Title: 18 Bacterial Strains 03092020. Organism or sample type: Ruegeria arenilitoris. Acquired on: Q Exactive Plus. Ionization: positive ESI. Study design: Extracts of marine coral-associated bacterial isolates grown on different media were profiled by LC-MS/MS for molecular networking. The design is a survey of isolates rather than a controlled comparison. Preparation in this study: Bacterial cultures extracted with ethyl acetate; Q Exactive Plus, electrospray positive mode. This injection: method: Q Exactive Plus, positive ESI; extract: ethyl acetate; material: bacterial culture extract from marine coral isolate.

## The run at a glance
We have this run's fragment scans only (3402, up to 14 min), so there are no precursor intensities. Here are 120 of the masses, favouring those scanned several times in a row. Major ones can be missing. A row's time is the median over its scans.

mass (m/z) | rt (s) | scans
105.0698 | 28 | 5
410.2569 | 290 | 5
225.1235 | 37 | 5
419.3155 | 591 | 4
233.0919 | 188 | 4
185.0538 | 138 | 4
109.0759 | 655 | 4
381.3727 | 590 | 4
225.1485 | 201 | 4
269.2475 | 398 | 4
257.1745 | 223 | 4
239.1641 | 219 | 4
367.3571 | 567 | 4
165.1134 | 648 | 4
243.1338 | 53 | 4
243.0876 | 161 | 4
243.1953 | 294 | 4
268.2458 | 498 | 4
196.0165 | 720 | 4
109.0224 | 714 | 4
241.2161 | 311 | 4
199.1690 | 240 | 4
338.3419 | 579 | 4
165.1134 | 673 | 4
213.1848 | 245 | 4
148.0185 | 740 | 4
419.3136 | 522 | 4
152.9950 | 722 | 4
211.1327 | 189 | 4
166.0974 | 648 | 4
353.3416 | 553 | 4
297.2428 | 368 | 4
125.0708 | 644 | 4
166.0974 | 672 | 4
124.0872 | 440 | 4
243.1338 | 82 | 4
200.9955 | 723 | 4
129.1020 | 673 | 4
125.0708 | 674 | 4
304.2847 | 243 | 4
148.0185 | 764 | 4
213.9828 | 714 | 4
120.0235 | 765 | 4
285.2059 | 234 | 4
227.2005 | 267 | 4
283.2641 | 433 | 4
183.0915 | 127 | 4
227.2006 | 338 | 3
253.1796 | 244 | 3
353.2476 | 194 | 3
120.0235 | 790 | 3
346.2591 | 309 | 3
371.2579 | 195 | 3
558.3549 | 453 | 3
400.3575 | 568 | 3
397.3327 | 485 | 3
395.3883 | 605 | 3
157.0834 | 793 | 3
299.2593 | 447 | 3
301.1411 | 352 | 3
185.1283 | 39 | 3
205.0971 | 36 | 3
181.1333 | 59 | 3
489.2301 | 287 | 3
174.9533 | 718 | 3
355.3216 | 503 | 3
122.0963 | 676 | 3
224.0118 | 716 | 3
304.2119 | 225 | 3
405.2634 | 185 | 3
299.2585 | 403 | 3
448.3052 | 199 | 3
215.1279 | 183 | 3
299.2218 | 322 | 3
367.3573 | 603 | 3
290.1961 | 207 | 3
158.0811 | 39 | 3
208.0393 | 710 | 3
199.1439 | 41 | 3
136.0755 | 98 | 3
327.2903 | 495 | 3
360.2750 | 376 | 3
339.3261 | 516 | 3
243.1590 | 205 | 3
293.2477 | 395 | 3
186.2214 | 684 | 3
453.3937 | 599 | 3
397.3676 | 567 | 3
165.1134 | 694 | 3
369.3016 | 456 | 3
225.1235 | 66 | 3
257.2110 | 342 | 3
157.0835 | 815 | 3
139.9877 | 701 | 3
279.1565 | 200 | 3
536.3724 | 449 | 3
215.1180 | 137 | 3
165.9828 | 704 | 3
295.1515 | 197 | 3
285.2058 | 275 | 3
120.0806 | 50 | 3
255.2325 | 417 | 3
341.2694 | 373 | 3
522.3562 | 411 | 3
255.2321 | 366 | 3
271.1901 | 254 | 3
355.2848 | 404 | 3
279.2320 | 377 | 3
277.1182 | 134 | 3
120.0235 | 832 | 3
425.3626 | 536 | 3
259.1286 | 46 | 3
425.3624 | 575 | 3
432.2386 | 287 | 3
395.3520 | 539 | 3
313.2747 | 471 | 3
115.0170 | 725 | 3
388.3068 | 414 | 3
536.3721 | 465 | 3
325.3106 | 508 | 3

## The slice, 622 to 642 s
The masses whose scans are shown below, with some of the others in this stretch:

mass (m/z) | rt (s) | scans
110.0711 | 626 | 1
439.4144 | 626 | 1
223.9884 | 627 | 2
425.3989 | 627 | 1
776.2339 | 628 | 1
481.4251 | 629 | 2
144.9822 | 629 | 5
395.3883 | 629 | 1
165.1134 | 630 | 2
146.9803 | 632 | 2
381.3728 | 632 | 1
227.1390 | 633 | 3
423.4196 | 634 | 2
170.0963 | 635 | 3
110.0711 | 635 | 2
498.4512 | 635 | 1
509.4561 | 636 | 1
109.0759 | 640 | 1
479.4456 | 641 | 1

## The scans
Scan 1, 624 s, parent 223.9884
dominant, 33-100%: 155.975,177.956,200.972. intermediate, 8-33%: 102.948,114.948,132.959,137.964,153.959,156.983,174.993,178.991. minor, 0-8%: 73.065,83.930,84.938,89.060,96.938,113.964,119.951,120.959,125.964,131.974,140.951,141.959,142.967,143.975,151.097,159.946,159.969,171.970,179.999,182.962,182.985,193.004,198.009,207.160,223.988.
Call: Likely inorganic or metal-containing ion. Estimated probability 0.80.

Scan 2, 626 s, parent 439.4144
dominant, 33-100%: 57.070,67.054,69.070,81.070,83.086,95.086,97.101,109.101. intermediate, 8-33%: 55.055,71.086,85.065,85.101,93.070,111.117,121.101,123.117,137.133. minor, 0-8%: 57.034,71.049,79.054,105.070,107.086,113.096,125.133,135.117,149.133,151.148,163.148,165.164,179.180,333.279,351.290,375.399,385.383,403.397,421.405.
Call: Likely formula C28H54O3 ([M+H]+, ion C28H55O3+). Estimated probability 0.74.
Peak formulas, by exact mass:
- 55.055 = C4H7+
- 57.034 = C3H5O+
- 57.070 = C4H9+
- 67.054 = C5H7+
- 69.070 = C5H9+
- 71.049 = C4H7O+
- 71.086 = C5H11+
- 81.070 = C6H9+
- 83.086 = C6H11+
- 85.065 = C5H9O+
- 85.101 = C6H13+
- 93.070 = C7H9+
- 95.086 = C7H11+
- 97.101 = C7H13+
- 107.086 = C8H11+
- 109.101 = C8H13+
- 111.117 = C8H15+
- 121.101 = C9H13+
- 123.117 = C9H15+
- 125.133 = C9H17+
- 135.117 = C10H15+
- 137.133 = C10H17+
- 149.133 = C11H17+
- 151.148 = C11H19+
- 163.148 = C12H19+
- 165.164 = C12H21+
- 179.180 = C13H23+
- 385.383 = C28H49+ (3 H2O lost)

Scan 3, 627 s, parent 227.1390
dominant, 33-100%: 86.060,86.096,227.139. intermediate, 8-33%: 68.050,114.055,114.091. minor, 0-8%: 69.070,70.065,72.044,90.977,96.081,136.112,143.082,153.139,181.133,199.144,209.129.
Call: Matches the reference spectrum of cyclo(L-Leu-L-4-Hyp). Formula C11H18N2O3, ion [M+H]+, structure CC(C)CC1NC(=O)C2CC(O)CN2C1=O. Stereochemistry is not determined.
Peak formulas, by exact mass:
- 68.050 = C4H6N+ (C7H13NO3 lost)
- 86.060 = C4H8NO+ (C7H11NO2 lost)
- 86.096 = C5H12N+ (C6H7NO3 lost)
- 114.055 = C5H8NO2+ (C6H11NO lost)
- 114.091 = C6H12NO+ (C5H7NO2 lost)
- 136.112 = C9H14N+ (C2H5NO3 lost)
- 143.082 = C6H11N2O2+ (C5H8O lost)
- 153.139 = C9H17N2+ (C2H2O3 lost)
- 181.133 = C10H17N2O+ (CH2O2 lost)
- 199.144 = C10H19N2O2+ (CO lost)
- 227.139 = C11H19N2O3+ precursor

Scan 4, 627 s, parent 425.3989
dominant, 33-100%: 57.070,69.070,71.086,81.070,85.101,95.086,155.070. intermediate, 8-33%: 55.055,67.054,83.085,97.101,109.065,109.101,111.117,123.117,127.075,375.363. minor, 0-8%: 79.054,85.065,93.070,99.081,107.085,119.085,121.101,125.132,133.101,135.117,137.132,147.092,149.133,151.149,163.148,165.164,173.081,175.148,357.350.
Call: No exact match. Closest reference: MG 22:0 ([M+H-H2O]+ 397.3676), shifted by +28.0313 (+C2H4). (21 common, 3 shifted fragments) Ion formula C27H53O3+. The link is tentative.
Peak formulas, by exact mass:
- 55.055 = C4H7+
- 57.070 = C4H9+
- 67.054 = C5H7+
- 69.070 = C5H9+
- 71.086 = C5H11+
- 81.070 = C6H9+
- 83.085 = C6H11+
- 85.065 = C5H9O+
- 85.101 = C6H13+
- 93.070 = C7H9+
- 95.086 = C7H11+
- 97.101 = C7H13+
- 107.085 = C8H11+
- 109.101 = C8H13+
- 111.117 = C8H15+
- 119.085 = C9H11+
- 121.101 = C9H13+
- 123.117 = C9H15+
- 125.132 = C9H17+
- 133.101 = C10H13+
- 135.117 = C10H15+
- 137.132 = C10H17+
- 149.133 = C11H17+
- 151.149 = C11H19+
- 163.148 = C12H19+
- 165.164 = C12H21+
- 175.148 = C13H19+

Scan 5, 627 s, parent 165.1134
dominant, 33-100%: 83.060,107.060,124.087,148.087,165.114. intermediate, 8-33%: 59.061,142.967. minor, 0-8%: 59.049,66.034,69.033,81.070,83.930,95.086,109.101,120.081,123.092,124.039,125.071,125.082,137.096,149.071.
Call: The ion is C8H13N4+. Estimated probability 1.00.
Peak formulas, by exact mass:
- 59.061 = C2H7N2+ (C6H6N2 lost)
- 66.034 = C4H4N+ (C4H9N3 lost)
- 83.060 = C4H7N2+ (C4H6N2 lost)
- 107.060 = C6H7N2+ (C2H6N2 lost)
- 123.092 = C7H11N2+ (CH2N2 lost)
- 124.087 = C6H10N3+ (C2H3N lost)
- 148.087 = C8H10N3+ (NH3 lost)
- 165.114 = C8H13N4+ precursor

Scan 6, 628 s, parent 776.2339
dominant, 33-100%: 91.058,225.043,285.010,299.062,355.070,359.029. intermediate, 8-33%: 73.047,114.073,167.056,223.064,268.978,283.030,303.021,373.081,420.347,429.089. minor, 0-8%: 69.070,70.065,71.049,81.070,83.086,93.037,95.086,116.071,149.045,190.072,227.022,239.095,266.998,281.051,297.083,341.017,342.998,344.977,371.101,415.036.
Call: Likely siloxane background ion. Estimated probability 0.95.

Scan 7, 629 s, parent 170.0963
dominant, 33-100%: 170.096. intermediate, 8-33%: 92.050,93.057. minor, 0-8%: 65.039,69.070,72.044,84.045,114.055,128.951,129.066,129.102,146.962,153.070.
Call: The ion is C12H12N+. Estimated probability 1.00.
Peak formulas, by exact mass:
- 92.050 = C6H6N+ (C6H6 lost)
- 93.057 = C6H7N+•
- 153.070 = C12H9+ (NH3 lost)
- 170.096 = C12H12N+ precursor

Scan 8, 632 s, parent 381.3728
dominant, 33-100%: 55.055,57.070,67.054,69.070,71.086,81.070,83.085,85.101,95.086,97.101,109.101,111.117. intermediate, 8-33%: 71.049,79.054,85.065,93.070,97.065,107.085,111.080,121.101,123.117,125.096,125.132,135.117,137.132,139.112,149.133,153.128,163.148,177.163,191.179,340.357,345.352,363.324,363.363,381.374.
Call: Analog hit: FA 22:1 | [M+H]+ | delta +42.0470 | +C3H6. 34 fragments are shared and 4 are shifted. Likely C25H48O2, observed as [M+H]+. Most simply C3H6 more (longer chain), position undetermined.
Peak formulas, by exact mass:
- 55.055 = C4H7+
- 57.070 = C4H9+
- 67.054 = C5H7+
- 69.070 = C5H9+
- 71.049 = C4H7O+
- 71.086 = C5H11+
- 79.054 = C6H7+
- 81.070 = C6H9+
- 83.085 = C6H11+
- 85.065 = C5H9O+
- 85.101 = C6H13+
- 93.070 = C7H9+
- 95.086 = C7H11+
- 97.065 = C6H9O+
- 97.101 = C7H13+
- 107.085 = C8H11+
- 109.101 = C8H13+
- 111.080 = C7H11O+
- 111.117 = C8H15+
- 121.101 = C9H13+
- 123.117 = C9H15+
- 125.096 = C8H13O+
- 125.132 = C9H17+
- 135.117 = C10H15+
- 137.132 = C10H17+
- 139.112 = C9H15O+
- 149.133 = C11H17+
- 153.128 = C10H17O+
- 163.148 = C12H19+
- 177.163 = C13H21+
- 191.179 = C14H23+
- 345.352 = C25H45+ (2 H2O lost)
- 363.363 = C25H47O+ (H2O lost)
- 381.374 = C25H49O2+ precursor

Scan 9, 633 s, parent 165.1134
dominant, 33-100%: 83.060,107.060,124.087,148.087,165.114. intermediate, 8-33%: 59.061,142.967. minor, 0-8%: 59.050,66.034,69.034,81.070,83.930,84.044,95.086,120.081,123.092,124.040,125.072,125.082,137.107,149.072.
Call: The ion is C8H13N4+. Estimated probability 1.00.
Peak formulas, by exact mass:
- 59.061 = C2H7N2+ (C6H6N2 lost)
- 66.034 = C4H4N+ (C4H9N3 lost)
- 83.060 = C4H7N2+ (C4H6N2 lost)
- 107.060 = C6H7N2+ (C2H6N2 lost)
- 123.092 = C7H11N2+ (CH2N2 lost)
- 124.087 = C6H10N3+ (C2H3N lost)
- 125.082 = C5H9N4+ (C3H4 lost)
- 148.087 = C8H10N3+ (NH3 lost)
- 165.114 = C8H13N4+ precursor

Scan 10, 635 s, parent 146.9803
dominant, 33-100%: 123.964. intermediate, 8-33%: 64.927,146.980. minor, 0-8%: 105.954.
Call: Probably not a sample metabolite as such: magnesium adduct ion, MgC2H4N2O2Cl+. Estimated probability 0.69.

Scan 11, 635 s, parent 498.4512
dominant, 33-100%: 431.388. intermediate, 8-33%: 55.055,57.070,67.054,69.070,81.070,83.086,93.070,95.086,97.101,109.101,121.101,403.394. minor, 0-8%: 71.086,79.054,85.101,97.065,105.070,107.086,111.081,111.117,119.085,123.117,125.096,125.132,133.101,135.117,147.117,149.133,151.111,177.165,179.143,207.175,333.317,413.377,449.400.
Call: The ion is C30H60NO4+. Estimated probability 0.98.
Peak formulas, by exact mass:
- 55.055 = C4H7+
- 57.070 = C4H9+
- 67.054 = C5H7+
- 69.070 = C5H9+
- 71.086 = C5H11+
- 79.054 = C6H7+
- 81.070 = C6H9+
- 83.086 = C6H11+
- 85.101 = C6H13+
- 93.070 = C7H9+
- 95.086 = C7H11+
- 97.101 = C7H13+
- 107.086 = C8H11+
- 109.101 = C8H13+
- 111.117 = C8H15+
- 121.101 = C9H13+
- 123.117 = C9H15+
- 133.101 = C10H13+
- 135.117 = C10H15+
- 149.133 = C11H17+
- 403.394 = C28H51O+
- 431.388 = C29H51O2+

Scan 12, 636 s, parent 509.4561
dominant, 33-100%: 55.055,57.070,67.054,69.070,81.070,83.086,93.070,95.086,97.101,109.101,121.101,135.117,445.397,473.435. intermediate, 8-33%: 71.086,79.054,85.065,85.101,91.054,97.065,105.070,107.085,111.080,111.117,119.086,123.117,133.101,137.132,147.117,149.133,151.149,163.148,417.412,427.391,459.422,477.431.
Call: The ion is C32H61O4+. Estimated probability 0.98. Likely class: Fatty Acyls.
Peak formulas, by exact mass:
- 55.055 = C4H7+
- 57.070 = C4H9+
- 67.054 = C5H7+
- 69.070 = C5H9+
- 71.086 = C5H11+
- 79.054 = C6H7+
- 81.070 = C6H9+
- 83.086 = C6H11+
- 85.065 = C5H9O+
- 85.101 = C6H13+
- 91.054 = C7H7+
- 93.070 = C7H9+
- 95.086 = C7H11+
- 97.065 = C6H9O+
- 97.101 = C7H13+
- 105.070 = C8H9+
- 107.085 = C8H11+
- 109.101 = C8H13+
- 111.080 = C7H11O+
- 111.117 = C8H15+
- 119.086 = C9H11+
- 121.101 = C9H13+
- 123.117 = C9H15+
- 133.101 = C10H13+
- 135.117 = C10H15+
- 137.132 = C10H17+
- 147.117 = C11H15+
- 149.133 = C11H17+
- 151.149 = C11H19+
- 163.148 = C12H19+
- 459.422 = C31H55O2+
- 473.435 = C32H57O2+ (2 H2O lost)
- 477.431 = C31H57O3+ (CH4O lost)

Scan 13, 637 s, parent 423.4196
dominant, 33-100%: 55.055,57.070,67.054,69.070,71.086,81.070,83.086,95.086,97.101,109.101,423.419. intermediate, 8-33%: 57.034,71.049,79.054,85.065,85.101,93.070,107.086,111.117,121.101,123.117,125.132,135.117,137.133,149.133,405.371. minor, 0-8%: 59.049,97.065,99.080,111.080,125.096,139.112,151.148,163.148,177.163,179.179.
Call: Likely formula C28H54O2 ([M+H]+, ion C28H55O2+). Estimated probability 0.87.
Peak formulas, by exact mass:
- 55.055 = C4H7+
- 57.034 = C3H5O+
- 57.070 = C4H9+
- 59.049 = C3H7O+
- 67.054 = C5H7+
- 69.070 = C5H9+
- 71.049 = C4H7O+
- 71.086 = C5H11+
- 79.054 = C6H7+
- 81.070 = C6H9+
- 83.086 = C6H11+
- 85.065 = C5H9O+
- 85.101 = C6H13+
- 93.070 = C7H9+
- 95.086 = C7H11+
- 97.065 = C6H9O+
- 97.101 = C7H13+
- 99.080 = C6H11O+
- 107.086 = C8H11+
- 109.101 = C8H13+
- 111.080 = C7H11O+
- 111.117 = C8H15+
- 121.101 = C9H13+
- 123.117 = C9H15+
- 125.096 = C8H13O+
- 125.132 = C9H17+
- 135.117 = C10H15+
- 137.133 = C10H17+
- 139.112 = C9H15O+
- 149.133 = C11H17+
- 151.148 = C11H19+
- 163.148 = C12H19+
- 177.163 = C13H21+
- 179.179 = C13H23+
- 423.419 = C28H55O2+ precursor

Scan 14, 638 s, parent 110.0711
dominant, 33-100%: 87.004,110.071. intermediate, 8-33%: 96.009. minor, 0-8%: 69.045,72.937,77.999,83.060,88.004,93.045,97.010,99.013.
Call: Likely formula C5H7N3 ([M+H]+, ion C5H8N3+). Some main peaks are unassigned, so the spectrum may be mixed.

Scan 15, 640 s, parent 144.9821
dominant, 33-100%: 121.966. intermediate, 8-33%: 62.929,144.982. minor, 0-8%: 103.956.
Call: Likely inorganic or metal-containing ion. Estimated probability 0.80.

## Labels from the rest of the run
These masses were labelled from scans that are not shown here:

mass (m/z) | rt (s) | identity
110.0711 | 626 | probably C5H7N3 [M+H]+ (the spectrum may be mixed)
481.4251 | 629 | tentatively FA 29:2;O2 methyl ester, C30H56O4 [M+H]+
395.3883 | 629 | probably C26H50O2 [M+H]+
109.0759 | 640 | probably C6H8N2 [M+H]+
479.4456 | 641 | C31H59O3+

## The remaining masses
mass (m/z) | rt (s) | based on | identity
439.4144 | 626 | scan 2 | probably C28H54O3 [M+H]+
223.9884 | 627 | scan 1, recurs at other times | probably an inorganic or metal-containing ion (perhaps background, or a peak's tail)
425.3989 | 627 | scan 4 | C27H53O3+
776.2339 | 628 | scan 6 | probably a siloxane background ion
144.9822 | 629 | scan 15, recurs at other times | probably an inorganic or metal-containing ion (perhaps background, or a peak's tail)
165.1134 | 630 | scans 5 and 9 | C8H13N4+
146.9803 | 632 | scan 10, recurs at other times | probably a magnesium adduct ion (perhaps background, or a peak's tail)
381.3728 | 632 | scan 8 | probably C25H48O2 [M+H]+
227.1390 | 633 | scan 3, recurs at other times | putatively cyclo(L-Leu-L-4-Hyp) or an isomer, C11H18N2O3 [M+H]+ (perhaps background, or a peak's tail)
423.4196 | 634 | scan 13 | probably C28H54O2 [M+H]+
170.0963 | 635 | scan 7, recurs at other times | C12H12N+ (perhaps background, or a peak's tail)
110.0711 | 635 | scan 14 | probably C5H7N3 [M+H]+ (the spectrum may be mixed)
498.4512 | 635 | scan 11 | C30H60NO4+
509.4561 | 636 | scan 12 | C32H61O4+